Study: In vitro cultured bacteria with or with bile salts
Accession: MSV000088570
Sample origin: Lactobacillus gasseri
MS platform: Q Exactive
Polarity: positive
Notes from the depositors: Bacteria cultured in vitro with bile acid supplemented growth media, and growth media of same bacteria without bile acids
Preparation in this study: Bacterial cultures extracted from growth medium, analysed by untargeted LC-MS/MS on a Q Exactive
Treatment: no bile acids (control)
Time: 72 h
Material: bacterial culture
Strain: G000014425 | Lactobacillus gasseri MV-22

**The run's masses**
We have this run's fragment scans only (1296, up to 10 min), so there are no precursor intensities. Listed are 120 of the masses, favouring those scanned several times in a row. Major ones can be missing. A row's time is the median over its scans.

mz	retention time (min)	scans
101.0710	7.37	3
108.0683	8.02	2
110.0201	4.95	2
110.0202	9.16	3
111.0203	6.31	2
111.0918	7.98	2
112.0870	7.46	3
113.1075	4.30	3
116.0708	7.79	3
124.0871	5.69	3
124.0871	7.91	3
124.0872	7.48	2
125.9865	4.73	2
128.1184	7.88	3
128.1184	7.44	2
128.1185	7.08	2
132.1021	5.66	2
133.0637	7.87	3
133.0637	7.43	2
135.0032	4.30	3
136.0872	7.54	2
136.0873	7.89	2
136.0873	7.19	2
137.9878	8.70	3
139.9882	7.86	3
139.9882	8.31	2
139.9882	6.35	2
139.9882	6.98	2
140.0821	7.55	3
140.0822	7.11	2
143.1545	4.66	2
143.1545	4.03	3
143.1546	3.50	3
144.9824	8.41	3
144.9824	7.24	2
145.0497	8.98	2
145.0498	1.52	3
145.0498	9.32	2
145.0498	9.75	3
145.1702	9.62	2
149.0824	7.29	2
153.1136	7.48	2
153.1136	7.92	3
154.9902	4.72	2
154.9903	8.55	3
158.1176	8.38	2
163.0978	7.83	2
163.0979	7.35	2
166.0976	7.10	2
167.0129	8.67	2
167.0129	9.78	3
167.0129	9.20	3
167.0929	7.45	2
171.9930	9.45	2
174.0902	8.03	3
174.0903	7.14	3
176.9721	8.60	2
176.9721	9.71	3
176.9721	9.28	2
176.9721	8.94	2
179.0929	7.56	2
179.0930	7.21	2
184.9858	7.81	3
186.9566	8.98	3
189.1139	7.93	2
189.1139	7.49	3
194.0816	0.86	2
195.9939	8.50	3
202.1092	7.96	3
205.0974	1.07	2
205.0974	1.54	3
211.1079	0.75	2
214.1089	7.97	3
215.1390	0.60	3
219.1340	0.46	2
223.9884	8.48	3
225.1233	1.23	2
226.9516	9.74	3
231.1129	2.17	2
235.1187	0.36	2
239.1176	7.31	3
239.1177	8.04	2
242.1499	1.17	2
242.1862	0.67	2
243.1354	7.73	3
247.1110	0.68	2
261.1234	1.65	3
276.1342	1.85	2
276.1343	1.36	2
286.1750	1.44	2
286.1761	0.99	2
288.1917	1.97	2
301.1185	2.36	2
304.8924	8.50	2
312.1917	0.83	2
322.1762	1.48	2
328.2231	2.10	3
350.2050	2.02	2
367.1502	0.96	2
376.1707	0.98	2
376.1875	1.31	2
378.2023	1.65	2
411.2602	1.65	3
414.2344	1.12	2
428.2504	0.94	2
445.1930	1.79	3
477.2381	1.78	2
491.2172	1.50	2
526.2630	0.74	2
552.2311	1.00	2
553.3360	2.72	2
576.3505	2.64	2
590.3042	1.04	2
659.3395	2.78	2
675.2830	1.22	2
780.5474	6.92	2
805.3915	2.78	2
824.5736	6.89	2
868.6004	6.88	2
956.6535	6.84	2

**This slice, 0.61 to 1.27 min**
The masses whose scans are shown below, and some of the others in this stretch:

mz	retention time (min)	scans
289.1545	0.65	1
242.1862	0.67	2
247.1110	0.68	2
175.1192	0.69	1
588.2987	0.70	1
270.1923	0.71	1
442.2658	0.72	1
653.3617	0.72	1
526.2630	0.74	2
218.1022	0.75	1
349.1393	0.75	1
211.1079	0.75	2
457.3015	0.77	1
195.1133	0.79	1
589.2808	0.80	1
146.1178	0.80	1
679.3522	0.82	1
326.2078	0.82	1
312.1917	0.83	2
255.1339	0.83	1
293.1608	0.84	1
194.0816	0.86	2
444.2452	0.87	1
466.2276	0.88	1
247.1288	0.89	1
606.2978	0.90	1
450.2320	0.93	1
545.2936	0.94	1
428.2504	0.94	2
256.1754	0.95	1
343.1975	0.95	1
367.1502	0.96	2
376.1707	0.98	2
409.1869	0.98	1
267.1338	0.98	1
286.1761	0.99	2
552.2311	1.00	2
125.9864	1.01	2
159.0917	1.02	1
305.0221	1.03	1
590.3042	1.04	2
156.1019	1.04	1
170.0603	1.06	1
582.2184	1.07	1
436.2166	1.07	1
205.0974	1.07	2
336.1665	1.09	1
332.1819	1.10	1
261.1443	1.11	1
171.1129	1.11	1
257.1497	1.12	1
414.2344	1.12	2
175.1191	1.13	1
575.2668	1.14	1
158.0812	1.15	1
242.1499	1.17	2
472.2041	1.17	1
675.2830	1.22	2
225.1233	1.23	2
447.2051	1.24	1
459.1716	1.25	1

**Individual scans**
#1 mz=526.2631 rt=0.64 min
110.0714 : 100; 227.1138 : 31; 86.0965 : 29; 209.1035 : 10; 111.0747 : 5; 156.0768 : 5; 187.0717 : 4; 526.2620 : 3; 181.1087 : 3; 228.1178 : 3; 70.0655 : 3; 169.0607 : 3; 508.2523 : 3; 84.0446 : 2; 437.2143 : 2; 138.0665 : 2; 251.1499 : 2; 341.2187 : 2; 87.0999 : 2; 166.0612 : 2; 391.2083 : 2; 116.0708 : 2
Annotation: The ion is C22H36N7O8+. (p = 1.00).
Fragment ions:
526.2620 precursor
227.1138 C9H15N4O3+
209.1035 C9H13N4O2+
156.0768 C6H10N3O2+
110.0714 C5H8N3+
86.0965 C5H12N+

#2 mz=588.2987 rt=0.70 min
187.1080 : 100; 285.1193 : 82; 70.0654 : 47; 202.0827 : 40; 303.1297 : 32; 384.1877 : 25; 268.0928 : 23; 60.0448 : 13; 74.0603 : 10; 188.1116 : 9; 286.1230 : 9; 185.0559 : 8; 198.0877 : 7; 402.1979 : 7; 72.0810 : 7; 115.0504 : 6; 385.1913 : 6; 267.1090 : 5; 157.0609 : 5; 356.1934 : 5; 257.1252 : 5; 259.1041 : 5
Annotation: C24H42N7O10+; most likely C24H41N7O10 as [M+H]+. No structure assigned. (p = 0.98).
Fragment ions:
402.1979 C16H28N5O7+
356.1934 C15H26N5O5+
268.0928 C11H14N3O5+
267.1090 C11H15N4O4+
259.1041 C9H15N4O5+
257.1252 C10H17N4O4+
202.0827 C7H12N3O4+
198.0877 C8H12N3O3+
187.1080 C8H15N2O3+
185.0559 C7H9N2O4+
157.0609 C6H9N2O3+
115.0504 C4H7N2O2+
74.0603 C3H8NO+
72.0810 C4H10N+
70.0654 C4H8N+
60.0448 C2H6NO+

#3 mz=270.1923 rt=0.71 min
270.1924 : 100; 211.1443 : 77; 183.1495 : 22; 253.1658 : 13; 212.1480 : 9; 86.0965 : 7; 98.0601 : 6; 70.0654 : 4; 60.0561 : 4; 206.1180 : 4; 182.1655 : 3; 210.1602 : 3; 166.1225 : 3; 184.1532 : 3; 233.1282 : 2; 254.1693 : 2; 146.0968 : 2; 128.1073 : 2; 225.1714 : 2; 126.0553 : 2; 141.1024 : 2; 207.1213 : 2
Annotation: C12H24N5O2+; most likely C12H23N5O2 as [M+H]+. No structure assigned. (p = 0.95). Likely class: Carboxylic acids and derivatives.
Structure candidates for C12H23N5O2 [M+H]+, most likely first:
44% cyclo(L-Leu-Arg), CC(C)CC1NC(=O)C(CCCNC(=N)N)NC1=O
7% CCC(C)C1NC(=O)C(CCCNC(=N)N)NC1=O (in silico)
49% none of these
Fragment ions:
270.1924 precursor
253.1658 C12H21N4O2+
211.1443 C11H19N2O2+
210.1602 C11H20N3O+
183.1495 C10H19N2O+
182.1655 C10H20N3+
98.0601 C5H8NO+
86.0965 C5H12N+
70.0654 C4H8N+

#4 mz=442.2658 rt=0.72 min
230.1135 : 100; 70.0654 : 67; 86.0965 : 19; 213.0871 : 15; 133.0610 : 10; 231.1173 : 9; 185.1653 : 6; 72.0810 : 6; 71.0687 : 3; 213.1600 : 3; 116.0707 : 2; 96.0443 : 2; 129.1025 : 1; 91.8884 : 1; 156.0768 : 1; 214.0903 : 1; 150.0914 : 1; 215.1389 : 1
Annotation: C20H36N5O6+; most likely C20H35N5O6 as [M+H]+. No structure assigned. (p = 1.00).
Structure candidates for C20H35N5O6 [M+H]+, most likely first:
7% CC(C)CC(N)C(=O)NC(C(=O)N1CCCC1C(=O)NC(CC(N)=O)C(=O)O)C(C)C (in silico)
4% CCC(C)C(N)C(=O)NC(C(=O)N1CCCC1C(=O)NC(CC(N)=O)C(=O)O)C(C)C (in silico)
89% none of these
Fragment ions:
230.1135 C9H16N3O4+
213.0871 C9H13N2O4+
185.1653 C10H21N2O+
133.0610 C4H9N2O3+
86.0965 C5H12N+
72.0810 C4H10N+
70.0654 C4H8N+

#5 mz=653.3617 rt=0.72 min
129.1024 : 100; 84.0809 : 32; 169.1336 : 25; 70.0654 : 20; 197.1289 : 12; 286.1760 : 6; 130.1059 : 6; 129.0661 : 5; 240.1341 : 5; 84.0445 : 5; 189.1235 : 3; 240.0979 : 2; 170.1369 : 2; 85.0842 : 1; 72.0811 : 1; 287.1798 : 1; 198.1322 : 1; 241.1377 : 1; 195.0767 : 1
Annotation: The ion is C29H49N8O9+. (p = 0.99). Likely class: Polypeptides.
Fragment ions:
286.1760 C13H24N3O4+
240.1341 C11H18N3O3+
197.1289 C10H17N2O2+
169.1336 C9H17N2O+
129.1024 C6H13N2O+
129.0661 C5H9N2O2+
84.0809 C5H10N+
84.0445 C4H6NO+
70.0654 C4H8N+

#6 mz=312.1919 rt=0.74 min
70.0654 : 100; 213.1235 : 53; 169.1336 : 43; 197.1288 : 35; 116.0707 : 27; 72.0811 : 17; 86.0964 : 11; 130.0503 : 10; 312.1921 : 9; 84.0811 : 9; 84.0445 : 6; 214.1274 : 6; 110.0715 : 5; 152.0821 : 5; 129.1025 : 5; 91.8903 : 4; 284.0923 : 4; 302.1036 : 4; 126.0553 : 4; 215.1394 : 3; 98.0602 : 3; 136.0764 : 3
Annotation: [M+H]+ of C15H25N3O4. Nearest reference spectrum Val-pro-pro, CC(C)C(N)C(=O)N1CCCC1C(=O)N1CCCC1C(=O)O; the fit is partial, so an isomer is as likely. Compound class: Polypeptides.
Fragment ions:
312.1921 precursor
213.1235 C10H17N2O3+
197.1288 C10H17N2O2+
169.1336 C9H17N2O+
116.0707 C5H10NO2+
72.0811 C4H10N+
70.0654 C4H8N+

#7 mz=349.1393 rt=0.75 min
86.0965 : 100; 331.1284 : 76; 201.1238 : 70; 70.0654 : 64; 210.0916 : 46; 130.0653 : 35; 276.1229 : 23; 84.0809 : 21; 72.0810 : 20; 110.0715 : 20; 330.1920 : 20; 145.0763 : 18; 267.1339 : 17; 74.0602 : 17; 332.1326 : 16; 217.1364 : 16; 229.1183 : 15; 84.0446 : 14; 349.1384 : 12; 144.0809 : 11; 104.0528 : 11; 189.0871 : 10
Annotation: Tentative composition C17H21N2O6+. (p = 0.80).
Fragment ions:
349.1384 precursor
331.1284 C17H19N2O5+
276.1229 C15H18NO4+
267.1339 C13H19N2O4+
229.1183 C10H17N2O4+
210.0916 C14H12NO+
201.1238 C9H17N2O3+
189.0871 C7H13N2O4+
145.0763 C9H9N2+
144.0809 C10H10N+
130.0653 C9H8N+
86.0965 C5H12N+
84.0809 C5H10N+
84.0446 C4H6NO+
74.0602 C3H8NO+
72.0810 C4H10N+
70.0654 C4H8N+

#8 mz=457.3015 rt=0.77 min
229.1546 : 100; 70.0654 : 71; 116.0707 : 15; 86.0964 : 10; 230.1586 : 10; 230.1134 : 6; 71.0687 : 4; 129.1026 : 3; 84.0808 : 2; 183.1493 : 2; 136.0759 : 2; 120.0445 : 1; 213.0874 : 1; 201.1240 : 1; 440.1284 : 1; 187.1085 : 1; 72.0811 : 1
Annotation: The ion is C22H41N4O6+. (p = 0.98). Likely class: Carboxylic acids and derivatives.
Fragment ions:
230.1134 C9H16N3O4+
229.1546 C11H21N2O3+
116.0707 C5H10NO2+
86.0964 C5H12N+
70.0654 C4H8N+

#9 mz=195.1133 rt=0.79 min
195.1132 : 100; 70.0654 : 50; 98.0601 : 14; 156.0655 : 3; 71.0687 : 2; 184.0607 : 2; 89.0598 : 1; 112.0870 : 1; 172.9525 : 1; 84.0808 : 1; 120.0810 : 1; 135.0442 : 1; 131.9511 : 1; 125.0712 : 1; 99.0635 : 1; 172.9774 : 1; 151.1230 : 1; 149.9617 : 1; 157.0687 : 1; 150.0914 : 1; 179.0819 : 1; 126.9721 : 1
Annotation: The ion is C10H15N2O2+. May be an in-source fragment. (p = 1.00).
Fragment ions:
195.1132 precursor
98.0601 C5H8NO+
70.0654 C4H8N+

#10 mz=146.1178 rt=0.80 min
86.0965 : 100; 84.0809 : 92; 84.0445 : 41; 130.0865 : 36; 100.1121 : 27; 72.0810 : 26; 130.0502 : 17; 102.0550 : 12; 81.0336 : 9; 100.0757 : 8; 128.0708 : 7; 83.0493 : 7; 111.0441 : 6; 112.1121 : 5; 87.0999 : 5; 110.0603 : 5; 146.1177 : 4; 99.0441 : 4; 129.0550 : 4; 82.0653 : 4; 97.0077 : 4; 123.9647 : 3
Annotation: The ion is C7H16NO2+. (p = 1.00).
Fragment ions:
146.1177 precursor
130.0865 C6H12NO2+
102.0550 C4H8NO2+
100.1121 C6H14N+
100.0757 C5H10NO+
86.0965 C5H12N+
84.0809 C5H10N+
84.0445 C4H6NO+
83.0493 C5H7O+
72.0810 C4H10N+

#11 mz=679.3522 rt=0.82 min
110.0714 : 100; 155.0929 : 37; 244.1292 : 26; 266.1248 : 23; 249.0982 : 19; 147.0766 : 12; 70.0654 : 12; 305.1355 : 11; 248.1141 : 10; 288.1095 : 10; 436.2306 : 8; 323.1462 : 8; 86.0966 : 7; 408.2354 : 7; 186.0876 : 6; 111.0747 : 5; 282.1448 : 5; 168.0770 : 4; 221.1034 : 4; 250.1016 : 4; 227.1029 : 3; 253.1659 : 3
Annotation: C29H47N10O9+; most likely C29H46N10O9 as [M+H]+. No structure assigned. (p = 0.99). Likely class: Polypeptides.
Fragment ions:
288.1095 C13H14N5O3+
282.1448 C13H20N3O4+
266.1248 C11H16N5O3+
249.0982 C11H13N4O3+
248.1141 C11H14N5O2+
244.1292 C10H18N3O4+
221.1034 C10H13N4O2+
186.0876 C7H12N3O3+
168.0770 C7H10N3O2+
155.0929 C6H11N4O+
147.0766 C5H11N2O3+
110.0714 C5H8N3+
86.0966 C5H12N+
70.0654 C4H8N+

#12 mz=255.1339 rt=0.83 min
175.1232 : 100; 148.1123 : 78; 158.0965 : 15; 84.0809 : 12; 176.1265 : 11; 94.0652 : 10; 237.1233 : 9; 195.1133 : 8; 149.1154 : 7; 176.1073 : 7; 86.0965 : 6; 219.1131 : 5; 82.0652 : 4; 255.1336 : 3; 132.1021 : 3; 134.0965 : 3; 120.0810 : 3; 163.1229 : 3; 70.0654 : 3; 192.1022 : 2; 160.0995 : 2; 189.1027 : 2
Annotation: [M+H]+ of C12H18N2O4; best candidate, uncertain: pyrraline, NC(CCCCn1c(C=O)ccc1CO)C(=O)O. (p = 0.69).
Structure candidates for C12H18N2O4 [M+H]+, most likely first:
69% pyrraline, NC(CCCCn1c(C=O)ccc1CO)C(=O)O
4% NC(CCCCc1cc(CO)[nH]c1C=O)C(=O)O
27% none of these
Fragment ions:
255.1336 precursor
237.1233 C12H17N2O3+
219.1131 C12H15N2O2+
195.1133 C10H15N2O2+
176.1073 C11H14NO+
175.1232 C11H15N2+
158.0965 C11H12N+
148.1123 C10H14N+
94.0652 C6H8N+
86.0965 C5H12N+
84.0809 C5H10N+

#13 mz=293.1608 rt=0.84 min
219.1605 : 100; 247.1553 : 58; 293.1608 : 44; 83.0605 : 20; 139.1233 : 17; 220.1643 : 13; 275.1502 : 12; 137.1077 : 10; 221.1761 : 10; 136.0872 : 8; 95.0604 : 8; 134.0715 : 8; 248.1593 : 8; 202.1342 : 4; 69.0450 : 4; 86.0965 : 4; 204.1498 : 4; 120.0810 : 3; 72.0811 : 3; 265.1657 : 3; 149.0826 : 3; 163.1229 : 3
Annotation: The ion is C14H21N4O3+. (p = 0.99). Likely class: Carboxylic acids and derivatives.
Structure candidates for C14H20N4O3 [M+H]+, most likely first:
10% CC(C)CC1NC=CN(C(Cc2cnc[nH]2)C(=O)O)C1=O (in silico)
90% none of these
Fragment ions:
293.1608 precursor
275.1502 C14H19N4O2+
247.1553 C13H19N4O+
221.1761 C12H21N4+
219.1605 C12H19N4+
202.1342 C12H16N3+
139.1233 C8H15N2+
137.1077 C8H13N2+
136.0872 C7H10N3+
134.0715 C7H8N3+
95.0604 C5H7N2+
83.0605 C4H7N2+
69.0450 C3H5N2+

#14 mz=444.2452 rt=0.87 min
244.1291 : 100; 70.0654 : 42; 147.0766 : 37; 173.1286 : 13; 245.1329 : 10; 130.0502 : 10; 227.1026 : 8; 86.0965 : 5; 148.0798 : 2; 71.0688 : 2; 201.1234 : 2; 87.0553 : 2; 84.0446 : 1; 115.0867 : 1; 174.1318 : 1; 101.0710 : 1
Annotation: C19H34N5O7+; most likely C19H33N5O7 as [M+H]+. No structure assigned. (p = 0.97).
Structure candidates for C19H33N5O7 [M+H]+, most likely first:
13% CCC(C)C(NC(=O)C(N)CO)C(=O)N1CCCC1C(=O)NC(CCC(N)=O)C(=O)O (in silico)
6% CC(C)CC(NC(=O)C(N)CO)C(=O)N1CCCC1C(=O)NC(CCC(N)=O)C(=O)O (in silico)
81% none of these
Fragment ions:
244.1291 C10H18N3O4+
227.1026 C10H15N2O4+
173.1286 C8H17N2O2+
147.0766 C5H11N2O3+
130.0502 C5H8NO3+
86.0965 C5H12N+
70.0654 C4H8N+

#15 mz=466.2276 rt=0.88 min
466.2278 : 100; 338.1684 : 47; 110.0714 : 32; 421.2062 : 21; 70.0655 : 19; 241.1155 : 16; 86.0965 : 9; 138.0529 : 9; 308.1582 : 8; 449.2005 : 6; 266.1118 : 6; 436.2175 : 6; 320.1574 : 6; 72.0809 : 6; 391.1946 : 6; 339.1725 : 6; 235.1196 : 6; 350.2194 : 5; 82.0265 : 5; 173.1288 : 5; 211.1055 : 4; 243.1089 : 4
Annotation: Appears at about the same time as scan 14, and the two masses fit one molecule, C19H33N5O7, as [M+H]+ there and [M+Na]+ here. The ion is then C19H33N5NaO7+.
Fragment ions:
466.2278 precursor
449.2005 C19H30N4NaO7+
436.2175 C18H31N5NaO6+
421.2062 C18H30N4NaO6+
391.1946 C17H28N4NaO5+
350.2194 C17H28N5O3+
308.1582 C13H23N3NaO4+
266.1118 C10H17N3NaO4+
243.1089 C9H15N4O4+
241.1155 C9H18N2NaO4+
235.1196 C11H15N4O2+
211.1055 C8H16N2NaO3+
173.1288 C8H17N2O2+
138.0529 C5H9NNaO2+
110.0714 C5H8N3+
86.0965 C5H12N+
82.0265 C2H5NNaO+
72.0809 C4H10N+
70.0655 C4H8N+

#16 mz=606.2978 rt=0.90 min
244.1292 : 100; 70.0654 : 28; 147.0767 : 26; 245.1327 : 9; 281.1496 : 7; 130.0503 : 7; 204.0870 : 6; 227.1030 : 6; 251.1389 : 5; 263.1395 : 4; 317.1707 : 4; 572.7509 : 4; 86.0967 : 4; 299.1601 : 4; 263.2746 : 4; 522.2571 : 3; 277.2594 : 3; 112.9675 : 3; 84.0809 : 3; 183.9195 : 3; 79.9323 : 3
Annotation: C25H44N5O12+; most likely C25H43N5O12 as [M+H]+. No structure assigned. (p = 0.80).
Fragment ions:
281.1496 C14H21N2O4+
263.1395 C14H19N2O3+
251.1389 C13H19N2O3+
244.1292 C10H18N3O4+
227.1030 C10H15N2O4+
204.0870 C8H14NO5+
147.0767 C5H11N2O3+
130.0503 C5H8NO3+
70.0654 C4H8N+

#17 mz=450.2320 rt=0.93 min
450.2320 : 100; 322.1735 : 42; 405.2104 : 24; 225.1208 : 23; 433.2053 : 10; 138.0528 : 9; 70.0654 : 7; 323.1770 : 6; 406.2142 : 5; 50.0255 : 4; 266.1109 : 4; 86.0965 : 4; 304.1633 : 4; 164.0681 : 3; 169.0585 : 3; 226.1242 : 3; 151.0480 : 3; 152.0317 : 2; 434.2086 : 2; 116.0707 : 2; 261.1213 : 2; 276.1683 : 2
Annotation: C19H33N5NaO6+; most likely C19H33N5O6 as [M+Na]+. No structure assigned. (p = 0.96). Likely class: Polypeptides.
Structure candidates for C19H33N5O6 [M+Na]+, most likely first:
14% CC(C)CC(NC(=O)C(C)N)C(=O)N1CCCC1C(=O)NC(CCC(N)=O)C(=O)O (in silico)
5% CCC(C)C(NC(=O)C(C)N)C(=O)N1CCCC1C(=O)NC(CCC(N)=O)C(=O)O (in silico)
81% none of these
Fragment ions:
450.2320 precursor
433.2053 C19H30N4NaO6+
405.2104 C18H30N4NaO5+
304.1633 C14H23N3NaO3+
266.1109 C10H17N3NaO4+
225.1208 C9H18N2NaO3+
169.0585 C5H10N2NaO3+
164.0681 C7H11NNaO2+
152.0317 C5H7NNaO3+
151.0480 C5H8N2NaO2+
138.0528 C5H9NNaO2+
116.0707 C5H10NO2+
86.0965 C5H12N+
70.0654 C4H8N+

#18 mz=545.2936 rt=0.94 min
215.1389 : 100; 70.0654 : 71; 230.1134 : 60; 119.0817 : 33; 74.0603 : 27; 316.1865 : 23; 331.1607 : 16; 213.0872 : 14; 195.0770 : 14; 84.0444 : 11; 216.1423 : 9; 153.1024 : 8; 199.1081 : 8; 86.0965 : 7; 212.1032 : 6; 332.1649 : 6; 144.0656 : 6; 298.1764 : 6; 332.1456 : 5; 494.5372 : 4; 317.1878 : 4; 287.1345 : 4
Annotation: C23H41N6O9+; most likely C23H40N6O9 as [M+H]+. No structure assigned. (p = 0.96).
Fragment ions:
332.1456 C13H22N3O7+
331.1607 C13H23N4O6+
316.1865 C14H26N3O5+
298.1764 C14H24N3O4+
230.1134 C9H16N3O4+
215.1389 C10H19N2O3+
213.0872 C9H13N2O4+
212.1032 C9H14N3O3+
199.1081 C9H15N2O3+
195.0770 C9H11N2O3+
153.1024 C8H13N2O+
144.0656 C6H10NO3+
119.0817 C4H11N2O2+
86.0965 C5H12N+
84.0444 C4H6NO+
74.0603 C3H8NO+
70.0654 C4H8N+

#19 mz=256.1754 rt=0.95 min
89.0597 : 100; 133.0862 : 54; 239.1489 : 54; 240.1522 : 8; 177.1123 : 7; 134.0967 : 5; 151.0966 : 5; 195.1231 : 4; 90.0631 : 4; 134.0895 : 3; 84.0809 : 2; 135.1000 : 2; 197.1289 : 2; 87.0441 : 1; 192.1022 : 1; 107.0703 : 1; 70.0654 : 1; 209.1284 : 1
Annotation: C10H22O6, seen as [M+NH4]+; assigned to pentaethylene glycol, OCCOCCOCCOCCOCCO. (p = 0.91).
Structure candidates for C10H22O6 [M+NH4]+, most likely first:
91% pentaethylene glycol, OCCOCCOCCOCCOCCO
9% none of these
Fragment ions:
239.1489 C10H23O6+
177.1123 C8H17O4+ (piece *CCOCCOCCOCCO)
151.0966 C6H15O4+ (piece *OCCOCCOCCO)
133.0862 C6H13O3+ (piece *CCOCCOCCO)
89.0597 C4H9O2+ (piece *CCOCCO)

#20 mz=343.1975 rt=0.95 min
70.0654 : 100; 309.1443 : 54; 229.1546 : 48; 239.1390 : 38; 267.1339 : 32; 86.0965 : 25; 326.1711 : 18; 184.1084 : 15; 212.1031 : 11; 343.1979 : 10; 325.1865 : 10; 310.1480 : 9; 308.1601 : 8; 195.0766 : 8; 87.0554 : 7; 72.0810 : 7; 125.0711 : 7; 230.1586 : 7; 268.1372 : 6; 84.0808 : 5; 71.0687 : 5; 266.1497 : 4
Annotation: [M+H]+ of C15H26N4O5; a weak lead is Asn-Pro-Ile, CCC(C)C(NC(=O)C1CCCN1C(=O)C(N)CC(N)=O)C(=O)O or something close to it. (p = 0.52).
Structure candidates for C15H26N4O5 [M+H]+, most likely first:
14% Asn-Pro-Ile, CCC(C)C(NC(=O)C1CCCN1C(=O)C(N)CC(N)=O)C(=O)O
8% Asn-Pro-Leu, CC(C)CC(NC(=O)C1CCCN1C(=O)C(N)CC(N)=O)C(=O)O
78% none of these
Fragment ions:
343.1979 precursor
326.1711 C15H24N3O5+
325.1865 C15H25N4O4+
308.1601 C15H22N3O4+
267.1339 C13H19N2O4+
266.1497 C13H20N3O3+
239.1390 C12H19N2O3+
229.1546 C11H21N2O3+
212.1031 C9H14N3O3+
195.0766 C9H11N2O3+
184.1084 C8H14N3O2+
125.0711 C6H9N2O+
87.0554 C3H7N2O+
86.0965 C5H12N+
84.0808 C5H10N+
72.0810 C4H10N+
70.0654 C4H8N+

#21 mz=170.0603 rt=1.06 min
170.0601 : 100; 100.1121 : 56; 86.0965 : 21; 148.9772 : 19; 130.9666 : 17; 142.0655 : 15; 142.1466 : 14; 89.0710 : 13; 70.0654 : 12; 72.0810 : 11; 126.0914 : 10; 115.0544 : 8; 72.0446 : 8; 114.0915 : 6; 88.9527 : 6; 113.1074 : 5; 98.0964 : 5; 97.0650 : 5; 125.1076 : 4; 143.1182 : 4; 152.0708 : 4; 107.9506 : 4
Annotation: The ion is C11H8NO+. May be an in-source fragment. Much of the strong signal is not assigned to this ion.

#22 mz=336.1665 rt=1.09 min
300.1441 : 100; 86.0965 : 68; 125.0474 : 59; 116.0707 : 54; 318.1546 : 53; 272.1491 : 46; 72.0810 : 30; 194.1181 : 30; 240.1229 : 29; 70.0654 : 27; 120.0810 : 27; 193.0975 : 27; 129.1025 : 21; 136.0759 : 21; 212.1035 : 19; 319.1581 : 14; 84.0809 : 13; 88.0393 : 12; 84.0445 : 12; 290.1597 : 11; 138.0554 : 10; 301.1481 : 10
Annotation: C14H26NO8+; most likely C14H25NO8 as [M+H]+. No structure assigned. (p = 0.73).
Fragment ions:
318.1546 C14H24NO7+
300.1441 C14H22NO6+
290.1597 C13H24NO6+
272.1491 C13H22NO5+
240.1229 C12H18NO4+
212.1035 C11H16O4+•
194.1181 C11H16NO2+
138.0554 C7H8NO2+
136.0759 C8H10NO+
125.0474 C6H7NO2+•
120.0810 C8H10N+
116.0707 C5H10NO2+
88.0393 C3H6NO2+
86.0965 C5H12N+
84.0809 C5H10N+
84.0445 C4H6NO+
72.0810 C4H10N+
70.0654 C4H8N+

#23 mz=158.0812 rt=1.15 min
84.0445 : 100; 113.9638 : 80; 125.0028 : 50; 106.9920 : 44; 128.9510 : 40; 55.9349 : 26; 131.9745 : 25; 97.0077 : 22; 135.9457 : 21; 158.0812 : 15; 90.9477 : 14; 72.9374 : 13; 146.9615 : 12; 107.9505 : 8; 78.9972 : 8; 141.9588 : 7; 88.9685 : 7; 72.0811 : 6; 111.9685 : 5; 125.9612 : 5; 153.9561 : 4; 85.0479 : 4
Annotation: C7H12NO3+; most likely C7H11NO3 as [M+H]+. No structure assigned. Much of the strong signal is not assigned to this ion.

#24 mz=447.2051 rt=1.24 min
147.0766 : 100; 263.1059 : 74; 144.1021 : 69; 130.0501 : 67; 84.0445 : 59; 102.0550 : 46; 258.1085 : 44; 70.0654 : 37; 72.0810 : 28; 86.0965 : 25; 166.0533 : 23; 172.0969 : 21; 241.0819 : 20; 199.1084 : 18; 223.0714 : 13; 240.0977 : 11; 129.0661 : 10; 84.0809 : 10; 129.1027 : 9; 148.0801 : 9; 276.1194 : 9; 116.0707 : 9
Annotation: By mass alone: 172.0969 C8H14NO3+, 147.0766 C5H11N2O3+, 144.1021 C7H14NO2+, 130.0501 C5H8NO3+, 129.1027 C6H13N2O+, 129.0661 C5H9N2O2+, 116.0707 C5H10NO2+, 102.0550 C4H8NO2+, 86.0965 C5H12N+, 84.0809 C5H10N+, 84.0445 C4H6NO+, 72.0810 C4H10N+, 70.0654 C4H8N+. Formula: undetermined. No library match.

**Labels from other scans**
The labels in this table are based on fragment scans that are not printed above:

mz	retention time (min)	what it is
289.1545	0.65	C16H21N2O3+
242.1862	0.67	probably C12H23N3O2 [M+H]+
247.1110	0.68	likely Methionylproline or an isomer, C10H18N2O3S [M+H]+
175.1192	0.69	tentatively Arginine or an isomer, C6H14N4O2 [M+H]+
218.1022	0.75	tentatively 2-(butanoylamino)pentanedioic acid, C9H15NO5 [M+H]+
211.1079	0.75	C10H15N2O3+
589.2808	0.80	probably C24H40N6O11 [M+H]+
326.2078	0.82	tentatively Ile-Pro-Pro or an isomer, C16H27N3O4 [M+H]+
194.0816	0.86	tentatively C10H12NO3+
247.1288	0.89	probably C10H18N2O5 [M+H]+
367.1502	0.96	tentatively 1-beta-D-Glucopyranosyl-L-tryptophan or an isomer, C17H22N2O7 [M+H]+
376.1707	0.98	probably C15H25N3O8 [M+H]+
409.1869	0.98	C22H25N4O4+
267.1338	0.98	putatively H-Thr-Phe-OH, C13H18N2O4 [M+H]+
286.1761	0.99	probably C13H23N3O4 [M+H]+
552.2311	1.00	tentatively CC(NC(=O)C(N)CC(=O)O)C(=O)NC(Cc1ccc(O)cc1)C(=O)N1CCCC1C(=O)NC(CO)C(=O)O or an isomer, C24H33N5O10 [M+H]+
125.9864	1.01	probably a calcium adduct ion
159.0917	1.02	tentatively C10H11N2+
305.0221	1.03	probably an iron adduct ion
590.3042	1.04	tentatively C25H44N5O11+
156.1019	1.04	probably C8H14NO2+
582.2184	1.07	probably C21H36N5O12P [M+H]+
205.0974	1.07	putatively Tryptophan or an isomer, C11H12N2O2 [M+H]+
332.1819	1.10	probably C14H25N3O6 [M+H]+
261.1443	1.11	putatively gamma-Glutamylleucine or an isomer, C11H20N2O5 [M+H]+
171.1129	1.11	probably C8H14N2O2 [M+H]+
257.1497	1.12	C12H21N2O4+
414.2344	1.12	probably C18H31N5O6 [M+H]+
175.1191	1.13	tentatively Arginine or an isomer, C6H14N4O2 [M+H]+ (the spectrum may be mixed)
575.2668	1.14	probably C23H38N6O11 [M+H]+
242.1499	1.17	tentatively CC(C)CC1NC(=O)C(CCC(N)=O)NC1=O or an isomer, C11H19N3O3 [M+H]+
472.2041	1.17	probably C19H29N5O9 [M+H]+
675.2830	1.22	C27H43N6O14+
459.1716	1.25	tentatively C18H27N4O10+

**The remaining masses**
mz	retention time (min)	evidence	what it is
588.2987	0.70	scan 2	probably C24H41N7O10 [M+H]+
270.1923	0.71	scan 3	probably C12H23N5O2 [M+H]+
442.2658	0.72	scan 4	probably C20H35N5O6 [M+H]+
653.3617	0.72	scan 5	C29H49N8O9+
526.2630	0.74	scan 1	C22H36N7O8+
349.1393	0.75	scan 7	tentatively C17H21N2O6+
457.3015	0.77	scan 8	C22H41N4O6+
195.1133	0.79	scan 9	C10H15N2O2+
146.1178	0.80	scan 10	C7H16NO2+
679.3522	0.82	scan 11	probably C29H46N10O9 [M+H]+
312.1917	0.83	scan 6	tentatively Val-pro-pro or an isomer, C15H25N3O4 [M+H]+
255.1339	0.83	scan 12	tentatively pyrraline, C12H18N2O4 [M+H]+
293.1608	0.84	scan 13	C14H21N4O3+
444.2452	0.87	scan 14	probably C19H33N5O7 [M+H]+
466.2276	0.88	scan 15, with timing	probably [M+Na]+ of the molecule that gives 444.2452 (C19H33N5O7)
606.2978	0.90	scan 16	probably C25H43N5O12 [M+H]+
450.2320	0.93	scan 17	probably C19H33N5O6 [M+Na]+
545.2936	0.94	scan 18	probably C23H40N6O9 [M+H]+
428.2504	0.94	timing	probably [M+H]+ of the molecule that gives 450.2320 (C19H33N5O6)
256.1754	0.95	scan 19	pentaethylene glycol, C10H22O6 [M+NH4]+, usually a lab contaminant
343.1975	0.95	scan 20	tentatively Asn-Pro-Ile or an isomer, C15H26N4O5 [M+H]+
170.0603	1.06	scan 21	probably C11H8NO+ (the spectrum may be mixed)
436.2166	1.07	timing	probably [M+Na]+ of the molecule that gives 414.2344 (C18H31N5O6)
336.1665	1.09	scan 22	probably C14H25NO8 [M+H]+
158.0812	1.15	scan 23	probably C7H11NO3 [M+H]+ (the spectrum may be mixed)
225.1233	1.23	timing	probably [M+H-NH3]+ of the molecule that gives 242.1499 (tentatively CC(C)CC1NC(=O)C(CCC(N)=O)NC1=O or an isomer)
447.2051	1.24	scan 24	unlabelled

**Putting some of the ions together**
- At 0.87 min, 2 masses probably come from one molecule, C19H33N5O7: 444.2452 [M+H]+ and 466.2276 [M+Na]+.
- At 0.93 min, 2 masses probably come from one molecule, C19H33N5O6: 450.2320 [M+Na]+ and 428.2504 [M+H]+.
- At 1.12 min, 2 masses probably come from one molecule, C18H31N5O6: 414.2344 [M+H]+ and 436.2166 [M+Na]+.
- At 1.17 min, 2 masses probably come from one molecule, tentatively CC(C)CC1NC(=O)C(CCC(N)=O)NC1=O or an isomer (C11H19N3O3): 242.1499 [M+H]+ and 225.1233 [M+H-NH3]+.